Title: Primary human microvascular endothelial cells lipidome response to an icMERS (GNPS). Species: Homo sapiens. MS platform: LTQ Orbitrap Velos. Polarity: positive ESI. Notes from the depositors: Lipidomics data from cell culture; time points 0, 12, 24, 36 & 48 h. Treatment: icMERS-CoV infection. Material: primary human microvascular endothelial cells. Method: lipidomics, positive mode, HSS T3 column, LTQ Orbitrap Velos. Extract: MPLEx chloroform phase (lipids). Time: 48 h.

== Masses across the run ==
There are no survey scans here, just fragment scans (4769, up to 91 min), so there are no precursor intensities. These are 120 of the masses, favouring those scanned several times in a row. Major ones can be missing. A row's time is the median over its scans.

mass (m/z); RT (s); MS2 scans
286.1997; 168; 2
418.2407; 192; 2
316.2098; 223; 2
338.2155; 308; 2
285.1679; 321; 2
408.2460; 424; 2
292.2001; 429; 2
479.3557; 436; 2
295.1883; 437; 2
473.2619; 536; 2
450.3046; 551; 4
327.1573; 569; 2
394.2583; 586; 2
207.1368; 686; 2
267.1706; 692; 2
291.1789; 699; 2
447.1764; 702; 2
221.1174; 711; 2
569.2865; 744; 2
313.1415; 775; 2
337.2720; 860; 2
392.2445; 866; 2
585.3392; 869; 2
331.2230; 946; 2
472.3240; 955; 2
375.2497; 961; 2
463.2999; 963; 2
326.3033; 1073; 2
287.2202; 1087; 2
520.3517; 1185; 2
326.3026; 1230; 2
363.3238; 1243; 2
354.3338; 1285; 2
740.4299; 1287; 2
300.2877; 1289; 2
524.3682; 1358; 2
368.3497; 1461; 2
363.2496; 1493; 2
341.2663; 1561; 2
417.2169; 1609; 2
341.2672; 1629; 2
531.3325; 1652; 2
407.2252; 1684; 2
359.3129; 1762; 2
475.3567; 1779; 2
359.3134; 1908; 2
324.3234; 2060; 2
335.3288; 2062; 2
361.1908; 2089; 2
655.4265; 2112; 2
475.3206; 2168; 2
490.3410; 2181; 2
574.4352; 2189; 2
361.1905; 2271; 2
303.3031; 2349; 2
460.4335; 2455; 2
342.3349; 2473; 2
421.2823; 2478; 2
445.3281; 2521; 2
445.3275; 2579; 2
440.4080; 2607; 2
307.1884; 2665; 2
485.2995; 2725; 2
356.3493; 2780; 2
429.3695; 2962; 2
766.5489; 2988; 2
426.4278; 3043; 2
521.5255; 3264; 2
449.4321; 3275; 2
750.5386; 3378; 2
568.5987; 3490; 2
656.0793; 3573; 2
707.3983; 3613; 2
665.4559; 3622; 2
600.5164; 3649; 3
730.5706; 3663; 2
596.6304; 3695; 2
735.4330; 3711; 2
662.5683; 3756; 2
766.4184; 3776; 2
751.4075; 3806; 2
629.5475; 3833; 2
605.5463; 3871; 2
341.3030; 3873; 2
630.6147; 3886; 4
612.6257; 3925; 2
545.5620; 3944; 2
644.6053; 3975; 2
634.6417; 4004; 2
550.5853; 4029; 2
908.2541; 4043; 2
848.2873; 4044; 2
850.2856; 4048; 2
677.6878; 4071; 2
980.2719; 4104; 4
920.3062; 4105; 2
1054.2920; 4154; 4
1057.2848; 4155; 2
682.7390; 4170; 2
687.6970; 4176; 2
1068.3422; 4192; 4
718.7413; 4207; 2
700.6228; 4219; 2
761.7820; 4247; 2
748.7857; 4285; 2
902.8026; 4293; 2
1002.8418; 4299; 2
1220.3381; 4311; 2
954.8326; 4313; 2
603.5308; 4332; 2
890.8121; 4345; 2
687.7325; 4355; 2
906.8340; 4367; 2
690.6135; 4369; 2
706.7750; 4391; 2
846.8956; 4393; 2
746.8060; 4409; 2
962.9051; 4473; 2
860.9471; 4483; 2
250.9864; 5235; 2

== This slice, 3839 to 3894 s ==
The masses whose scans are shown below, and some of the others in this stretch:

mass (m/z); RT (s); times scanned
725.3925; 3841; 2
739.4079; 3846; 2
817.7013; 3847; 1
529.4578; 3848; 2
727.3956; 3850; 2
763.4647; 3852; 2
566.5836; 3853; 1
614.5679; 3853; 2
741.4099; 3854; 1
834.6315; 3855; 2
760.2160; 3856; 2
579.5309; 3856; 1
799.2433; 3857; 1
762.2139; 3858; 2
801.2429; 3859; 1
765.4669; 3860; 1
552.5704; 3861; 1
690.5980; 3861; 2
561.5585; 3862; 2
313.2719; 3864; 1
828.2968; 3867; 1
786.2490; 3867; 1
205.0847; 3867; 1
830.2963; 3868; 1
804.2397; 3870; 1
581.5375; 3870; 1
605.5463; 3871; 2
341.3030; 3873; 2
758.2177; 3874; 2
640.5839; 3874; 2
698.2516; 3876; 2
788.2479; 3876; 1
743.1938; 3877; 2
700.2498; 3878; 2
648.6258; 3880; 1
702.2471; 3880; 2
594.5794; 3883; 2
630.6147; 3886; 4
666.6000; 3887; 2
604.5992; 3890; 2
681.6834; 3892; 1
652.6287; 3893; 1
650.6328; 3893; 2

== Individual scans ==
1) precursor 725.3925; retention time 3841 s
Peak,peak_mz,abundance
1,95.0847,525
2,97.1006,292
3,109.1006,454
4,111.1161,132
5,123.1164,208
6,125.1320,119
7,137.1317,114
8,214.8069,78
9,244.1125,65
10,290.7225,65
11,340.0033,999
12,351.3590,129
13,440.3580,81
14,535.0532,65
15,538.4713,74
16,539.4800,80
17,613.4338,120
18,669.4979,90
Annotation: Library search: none. No confident formula. Low-mass fragments fit 137.1317 C10H17+, 125.1320 C9H17+, 123.1164 C9H15+, 111.1161 C8H15+, 109.1006 C8H13+, 97.1006 C7H13+, 95.0847 C7H11+.

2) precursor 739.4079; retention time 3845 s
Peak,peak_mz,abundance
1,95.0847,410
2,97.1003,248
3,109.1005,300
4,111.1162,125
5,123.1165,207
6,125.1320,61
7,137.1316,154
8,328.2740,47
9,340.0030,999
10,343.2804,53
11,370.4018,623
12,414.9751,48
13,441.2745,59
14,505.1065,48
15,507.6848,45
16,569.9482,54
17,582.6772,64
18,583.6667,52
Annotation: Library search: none. No confident formula. Low-mass fragments fit 137.1316 C10H17+, 125.1320 C9H17+, 123.1165 C9H15+, 111.1162 C8H15+, 109.1005 C8H13+, 97.1003 C7H13+, 95.0847 C7H11+.

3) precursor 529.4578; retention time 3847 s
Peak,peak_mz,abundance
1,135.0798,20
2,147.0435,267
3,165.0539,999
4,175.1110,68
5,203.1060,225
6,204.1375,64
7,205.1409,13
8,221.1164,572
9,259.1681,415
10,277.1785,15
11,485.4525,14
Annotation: [M+H]+ of C35H60O3; a weak lead is CCCCCCCCCCCCCCCCCCOC(=O)C=Cc1cc(C(C)(C)C)c(O)c(C(C)(C)C)c1 or something close to it. Likely class: Fatty Acyls.
Fragment ions: m/z 147.0435 C9H7O2+; m/z 165.0539 C9H9O3+; m/z 175.1110 C12H15O+; m/z 203.1060 C13H15O2+; m/z 221.1164 C13H17O3+; m/z 259.1681 C17H23O2+

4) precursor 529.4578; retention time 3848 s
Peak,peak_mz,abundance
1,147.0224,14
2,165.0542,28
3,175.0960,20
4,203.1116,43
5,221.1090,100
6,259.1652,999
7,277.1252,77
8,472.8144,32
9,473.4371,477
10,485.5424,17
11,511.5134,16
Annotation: The ion is C35H61O3+. A better scan would help confirm this. Some main peaks are unassigned, so the spectrum may be mixed.

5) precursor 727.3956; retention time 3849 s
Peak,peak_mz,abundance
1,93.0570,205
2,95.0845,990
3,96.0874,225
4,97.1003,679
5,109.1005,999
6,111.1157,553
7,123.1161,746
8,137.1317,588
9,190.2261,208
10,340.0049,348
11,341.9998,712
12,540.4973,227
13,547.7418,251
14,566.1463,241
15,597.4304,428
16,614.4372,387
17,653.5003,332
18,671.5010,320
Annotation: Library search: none. No confident formula. Low-mass fragments fit 137.1317 C10H17+, 123.1161 C9H15+, 111.1157 C8H15+, 109.1005 C8H13+, 97.1003 C7H13+, 95.0845 C7H11+.

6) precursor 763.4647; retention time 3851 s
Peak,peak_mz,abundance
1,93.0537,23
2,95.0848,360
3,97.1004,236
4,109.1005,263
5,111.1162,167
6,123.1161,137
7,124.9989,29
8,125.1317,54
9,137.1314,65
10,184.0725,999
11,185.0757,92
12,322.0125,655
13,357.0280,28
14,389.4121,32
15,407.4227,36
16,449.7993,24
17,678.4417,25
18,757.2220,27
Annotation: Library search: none. No confident formula. Low-mass fragments fit 137.1314 C10H17+, 125.1317 C9H17+, 123.1161 C9H15+, 111.1162 C8H15+, 109.1005 C8H13+, 97.1004 C7H13+, 95.0848 C7H11+.

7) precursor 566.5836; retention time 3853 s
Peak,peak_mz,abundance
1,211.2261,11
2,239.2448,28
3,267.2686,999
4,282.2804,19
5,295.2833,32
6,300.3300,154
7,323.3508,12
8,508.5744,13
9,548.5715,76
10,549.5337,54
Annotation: The ion is C37H76NO2+. A better scan would help confirm this.

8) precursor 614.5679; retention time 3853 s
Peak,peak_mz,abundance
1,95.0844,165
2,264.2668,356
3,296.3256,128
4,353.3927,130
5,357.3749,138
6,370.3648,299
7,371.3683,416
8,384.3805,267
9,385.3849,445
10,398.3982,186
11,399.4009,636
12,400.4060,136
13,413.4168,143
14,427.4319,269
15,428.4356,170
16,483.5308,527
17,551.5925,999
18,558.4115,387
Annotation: The ion is C37H76NO5+. A better scan would help confirm this.

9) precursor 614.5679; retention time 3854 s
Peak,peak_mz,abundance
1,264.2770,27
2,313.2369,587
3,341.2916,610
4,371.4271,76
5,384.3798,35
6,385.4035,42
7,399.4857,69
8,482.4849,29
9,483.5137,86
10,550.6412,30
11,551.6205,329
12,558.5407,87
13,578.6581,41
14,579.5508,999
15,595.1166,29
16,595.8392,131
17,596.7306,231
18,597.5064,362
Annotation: Tentative composition C37H76NO5+.

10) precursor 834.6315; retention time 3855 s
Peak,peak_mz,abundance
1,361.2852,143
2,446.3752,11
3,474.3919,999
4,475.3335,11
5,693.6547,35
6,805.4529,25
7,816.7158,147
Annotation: The ion is C49H89NO7P+. Likely class: Glycerophospholipids. A better scan would help confirm this.
Fragment ions: m/z 361.2852 C20H42O3P+; m/z 474.3919 C30H52NO3+

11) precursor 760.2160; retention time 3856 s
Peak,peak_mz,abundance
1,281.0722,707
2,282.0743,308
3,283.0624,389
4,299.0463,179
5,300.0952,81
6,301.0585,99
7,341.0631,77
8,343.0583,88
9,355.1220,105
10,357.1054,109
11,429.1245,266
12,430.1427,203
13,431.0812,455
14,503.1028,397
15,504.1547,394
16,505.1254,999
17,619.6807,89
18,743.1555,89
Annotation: Reads as siloxane background ion. A better scan would help confirm this.

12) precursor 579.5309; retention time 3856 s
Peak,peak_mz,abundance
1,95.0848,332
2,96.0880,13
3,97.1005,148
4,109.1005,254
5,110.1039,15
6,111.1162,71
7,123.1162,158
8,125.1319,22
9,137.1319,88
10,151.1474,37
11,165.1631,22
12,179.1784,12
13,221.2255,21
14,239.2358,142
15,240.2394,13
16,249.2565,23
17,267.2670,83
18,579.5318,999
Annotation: Tentative composition C37H71O4+.
Fragment ions: m/z 95.0848 C7H11+; m/z 97.1005 C7H13+; m/z 109.1005 C8H13+; m/z 111.1162 C8H15+; m/z 123.1162 C9H15+; m/z 125.1319 C9H17+; m/z 137.1319 C10H17+; m/z 151.1474 C11H19+; m/z 165.1631 C12H21+; m/z 221.2255 C16H29+; m/z 239.2358 C16H31O+; m/z 249.2565 C18H33+; m/z 267.2670 C18H35O+; m/z 579.5318 C37H71O4+ (precursor)

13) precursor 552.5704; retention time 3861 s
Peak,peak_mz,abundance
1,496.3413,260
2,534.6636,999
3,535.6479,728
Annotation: Tentative composition C36H74NO2+. A better scan would help confirm this.

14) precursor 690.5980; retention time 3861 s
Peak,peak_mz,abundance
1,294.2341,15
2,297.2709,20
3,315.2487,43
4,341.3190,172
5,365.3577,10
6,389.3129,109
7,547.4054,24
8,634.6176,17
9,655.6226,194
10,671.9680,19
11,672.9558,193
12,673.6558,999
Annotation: Reads as inorganic or metal-containing ion.

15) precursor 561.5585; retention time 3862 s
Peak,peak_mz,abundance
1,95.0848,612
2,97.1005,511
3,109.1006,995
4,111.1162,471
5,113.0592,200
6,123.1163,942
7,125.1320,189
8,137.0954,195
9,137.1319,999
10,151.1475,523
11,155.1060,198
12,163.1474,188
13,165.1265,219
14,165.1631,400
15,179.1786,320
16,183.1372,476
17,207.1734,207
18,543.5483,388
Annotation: Tentative composition C38H73O2+.
Fragment ions: m/z 95.0848 C7H11+; m/z 97.1005 C7H13+; m/z 109.1006 C8H13+; m/z 111.1162 C8H15+; m/z 113.0592 C6H9O2+; m/z 123.1163 C9H15+; m/z 125.1320 C9H17+; m/z 137.0954 C9H13O+; m/z 137.1319 C10H17+; m/z 151.1475 C11H19+; m/z 155.1060 C9H15O2+; m/z 163.1474 C12H19+; m/z 165.1265 C11H17O+; m/z 165.1631 C12H21+; m/z 179.1786 C13H23+; m/z 183.1372 C11H19O2+; m/z 207.1734 C14H23O+; m/z 543.5483 C38H71O+ (H2O lost)

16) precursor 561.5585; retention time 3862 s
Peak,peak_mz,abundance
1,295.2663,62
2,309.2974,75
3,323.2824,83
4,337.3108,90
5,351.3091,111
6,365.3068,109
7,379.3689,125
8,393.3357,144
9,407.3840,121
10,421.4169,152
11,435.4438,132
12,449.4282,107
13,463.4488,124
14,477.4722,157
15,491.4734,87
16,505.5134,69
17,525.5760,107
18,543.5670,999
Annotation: Tentative composition C38H73O2+. A better scan would help confirm this. Some main peaks are unassigned, so the spectrum may be mixed.

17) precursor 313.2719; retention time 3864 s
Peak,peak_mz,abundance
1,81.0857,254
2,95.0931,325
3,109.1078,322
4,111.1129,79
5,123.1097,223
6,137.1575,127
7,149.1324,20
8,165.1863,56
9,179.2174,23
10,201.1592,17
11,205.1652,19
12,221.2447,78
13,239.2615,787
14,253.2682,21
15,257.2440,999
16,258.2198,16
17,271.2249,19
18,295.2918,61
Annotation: Tentative composition C19H37O3+. A better scan would help confirm this.

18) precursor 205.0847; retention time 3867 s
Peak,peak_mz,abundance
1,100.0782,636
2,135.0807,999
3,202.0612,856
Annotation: Tentative composition C12H13O3+. A better scan would help confirm this.

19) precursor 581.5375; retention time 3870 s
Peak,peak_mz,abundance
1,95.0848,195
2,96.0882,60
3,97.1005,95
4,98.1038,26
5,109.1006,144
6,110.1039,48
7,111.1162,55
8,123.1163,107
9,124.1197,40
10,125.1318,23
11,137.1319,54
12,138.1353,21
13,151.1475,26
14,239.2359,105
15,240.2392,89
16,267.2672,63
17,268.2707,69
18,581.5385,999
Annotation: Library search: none. Ranked ion formulas (unconfirmed): C39H69N2O+, score 0.09. Low-mass fragments fit 151.1475 C11H19+, 137.1319 C10H17+, 125.1318 C9H17+, 123.1163 C9H15+, 111.1162 C8H15+, 109.1006 C8H13+, 97.1005 C7H13+, 95.0848 C7H11+.

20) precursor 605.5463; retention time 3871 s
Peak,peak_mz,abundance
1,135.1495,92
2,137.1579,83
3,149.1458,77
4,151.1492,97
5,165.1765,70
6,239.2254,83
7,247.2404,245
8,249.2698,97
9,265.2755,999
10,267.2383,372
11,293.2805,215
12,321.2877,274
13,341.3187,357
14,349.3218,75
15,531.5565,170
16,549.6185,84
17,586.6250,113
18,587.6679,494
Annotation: Tentative composition C39H73O4+.

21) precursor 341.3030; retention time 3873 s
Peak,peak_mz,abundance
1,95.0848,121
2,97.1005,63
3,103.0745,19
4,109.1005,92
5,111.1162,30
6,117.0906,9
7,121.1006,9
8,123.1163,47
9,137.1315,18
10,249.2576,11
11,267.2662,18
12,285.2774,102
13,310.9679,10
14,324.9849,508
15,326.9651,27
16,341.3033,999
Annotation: The ion is C21H41O3+.

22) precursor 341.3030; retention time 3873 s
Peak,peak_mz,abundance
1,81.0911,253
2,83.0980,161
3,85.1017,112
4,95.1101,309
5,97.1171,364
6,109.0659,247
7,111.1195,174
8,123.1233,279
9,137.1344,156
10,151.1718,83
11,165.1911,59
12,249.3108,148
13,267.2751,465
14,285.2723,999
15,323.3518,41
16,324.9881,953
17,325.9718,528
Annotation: The ion is C21H41O3+. A better scan would help confirm this.

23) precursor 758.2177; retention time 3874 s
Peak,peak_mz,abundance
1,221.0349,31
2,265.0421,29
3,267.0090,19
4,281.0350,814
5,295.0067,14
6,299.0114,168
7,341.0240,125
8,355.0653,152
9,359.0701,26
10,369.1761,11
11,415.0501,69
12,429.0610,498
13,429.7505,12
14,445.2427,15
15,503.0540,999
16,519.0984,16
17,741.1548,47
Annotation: Reads as siloxane background ion. A better scan would help confirm this.

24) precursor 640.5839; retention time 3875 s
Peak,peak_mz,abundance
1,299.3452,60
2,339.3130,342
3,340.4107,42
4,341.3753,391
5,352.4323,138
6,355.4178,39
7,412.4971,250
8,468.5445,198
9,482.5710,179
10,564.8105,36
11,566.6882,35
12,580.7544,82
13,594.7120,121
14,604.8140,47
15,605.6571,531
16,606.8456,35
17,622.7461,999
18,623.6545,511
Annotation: Tentative composition C39H78NO5+. Some main peaks are unassigned, so the spectrum may be mixed.

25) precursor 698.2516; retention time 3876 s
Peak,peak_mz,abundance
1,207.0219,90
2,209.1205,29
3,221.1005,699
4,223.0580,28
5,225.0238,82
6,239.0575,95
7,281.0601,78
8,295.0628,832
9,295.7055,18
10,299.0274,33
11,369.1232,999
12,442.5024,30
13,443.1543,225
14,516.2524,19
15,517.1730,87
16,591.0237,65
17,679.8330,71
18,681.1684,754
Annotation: Reads as siloxane background ion. A better scan would help confirm this.

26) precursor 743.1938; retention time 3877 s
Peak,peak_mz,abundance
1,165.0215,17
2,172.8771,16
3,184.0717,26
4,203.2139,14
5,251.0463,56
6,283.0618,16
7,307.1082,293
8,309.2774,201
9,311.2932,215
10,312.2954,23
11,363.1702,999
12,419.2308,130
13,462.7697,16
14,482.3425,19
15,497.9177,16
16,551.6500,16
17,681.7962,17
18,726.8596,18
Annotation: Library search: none. Ranked ion formulas (unconfirmed): C30H40NaO20+, score 0.19; C34H40NaO15S+, score 0.18.

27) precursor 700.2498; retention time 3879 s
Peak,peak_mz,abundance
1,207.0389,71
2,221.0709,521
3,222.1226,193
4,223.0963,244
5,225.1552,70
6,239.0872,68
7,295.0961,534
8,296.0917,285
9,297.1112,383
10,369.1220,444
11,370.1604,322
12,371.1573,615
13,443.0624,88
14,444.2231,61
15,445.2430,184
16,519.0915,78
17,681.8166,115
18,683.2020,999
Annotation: Reads as siloxane background ion. A better scan would help confirm this.

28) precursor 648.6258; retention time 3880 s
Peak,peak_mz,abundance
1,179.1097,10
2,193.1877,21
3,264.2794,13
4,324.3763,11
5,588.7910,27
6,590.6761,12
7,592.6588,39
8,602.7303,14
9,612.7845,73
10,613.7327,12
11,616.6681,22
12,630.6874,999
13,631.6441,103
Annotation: Tentative composition C42H82NO3+. Some main peaks are unassigned, so the spectrum may be mixed.

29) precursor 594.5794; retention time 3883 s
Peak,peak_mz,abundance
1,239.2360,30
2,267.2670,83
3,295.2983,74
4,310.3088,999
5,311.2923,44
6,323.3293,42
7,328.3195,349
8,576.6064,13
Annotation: Likely formula C38H75NO3 ([M+H]+, ion C38H76NO3+). Likely class: Fatty Acyls.
Candidates for C38H75NO3 [M+H]+, with the chance of each: 2-(octadecanoylamino)ethyl octadecanoate, CCCCCCCCCCCCCCCCCC(=O)NCCOC(=O)CCCCCCCCCCCCCCCCC: 0.18; N-(2-hydroxyethyl)-N-octadecanoyloctadecanamide, CCCCCCCCCCCCCCCCCC(=O)N(CCO)C(=O)CCCCCCCCCCCCCCCCC: 0.03; something else: 0.79
Fragment ions: m/z 267.2670 C18H35O+; m/z 295.2983 C20H39O+; m/z 310.3088 C20H40NO+; m/z 311.2923 C20H39O2+; m/z 323.3293 C22H43O+; m/z 328.3195 C20H42NO2+

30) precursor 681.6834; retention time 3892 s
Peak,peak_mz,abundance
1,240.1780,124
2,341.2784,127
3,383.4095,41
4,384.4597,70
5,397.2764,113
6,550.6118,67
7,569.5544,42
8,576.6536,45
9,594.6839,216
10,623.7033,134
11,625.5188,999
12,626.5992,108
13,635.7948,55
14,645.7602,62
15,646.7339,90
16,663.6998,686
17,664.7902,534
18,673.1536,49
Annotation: Reads as inorganic or metal-containing ion.

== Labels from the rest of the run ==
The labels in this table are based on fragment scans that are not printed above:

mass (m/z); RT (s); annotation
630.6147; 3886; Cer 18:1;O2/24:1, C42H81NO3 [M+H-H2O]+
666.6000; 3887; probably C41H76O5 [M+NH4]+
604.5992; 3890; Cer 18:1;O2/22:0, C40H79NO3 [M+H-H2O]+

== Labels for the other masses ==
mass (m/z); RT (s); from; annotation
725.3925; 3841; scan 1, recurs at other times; no label (perhaps background, or a peak's tail)
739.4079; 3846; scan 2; no label
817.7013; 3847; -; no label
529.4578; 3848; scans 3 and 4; tentatively CCCCCCCCCCCCCCCCCCOC(=O)C=Cc1cc(C(C)(C)C)c(O)c(C(C)(C)C)c1 or an isomer, C35H60O3 [M+H]+, usually a lab contaminant
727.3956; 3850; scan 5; no label
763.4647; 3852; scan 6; no label
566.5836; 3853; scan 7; probably C37H76NO2+
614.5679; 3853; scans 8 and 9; probably C37H76NO5+
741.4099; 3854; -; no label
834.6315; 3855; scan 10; probably C49H89NO7P+
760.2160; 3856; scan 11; probably a siloxane background ion
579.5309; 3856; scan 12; tentatively C37H71O4+
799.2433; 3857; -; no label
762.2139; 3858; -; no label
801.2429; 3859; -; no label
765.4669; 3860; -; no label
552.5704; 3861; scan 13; tentatively C36H74NO2+
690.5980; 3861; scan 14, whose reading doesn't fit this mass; no label
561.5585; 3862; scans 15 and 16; tentatively C38H73O2+
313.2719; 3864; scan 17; tentatively C19H37O3+
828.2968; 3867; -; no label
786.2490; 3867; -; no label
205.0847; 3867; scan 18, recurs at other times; tentatively C12H13O3+ (perhaps background, or a peak's tail)
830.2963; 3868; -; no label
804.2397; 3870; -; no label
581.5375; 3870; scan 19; no label
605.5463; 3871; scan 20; tentatively C39H73O4+
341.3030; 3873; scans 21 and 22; probably C21H41O3+
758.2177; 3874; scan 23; probably a siloxane background ion
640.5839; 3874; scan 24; tentatively C39H78NO5+ (the spectrum may be mixed)
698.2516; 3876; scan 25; probably a siloxane background ion
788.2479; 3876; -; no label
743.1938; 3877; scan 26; no label
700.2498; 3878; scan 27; probably a siloxane background ion
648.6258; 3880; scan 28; tentatively C42H82NO3+ (the spectrum may be mixed)
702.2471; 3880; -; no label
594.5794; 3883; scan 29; probably C38H75NO3 [M+H]+
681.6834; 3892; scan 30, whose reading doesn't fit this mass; no label
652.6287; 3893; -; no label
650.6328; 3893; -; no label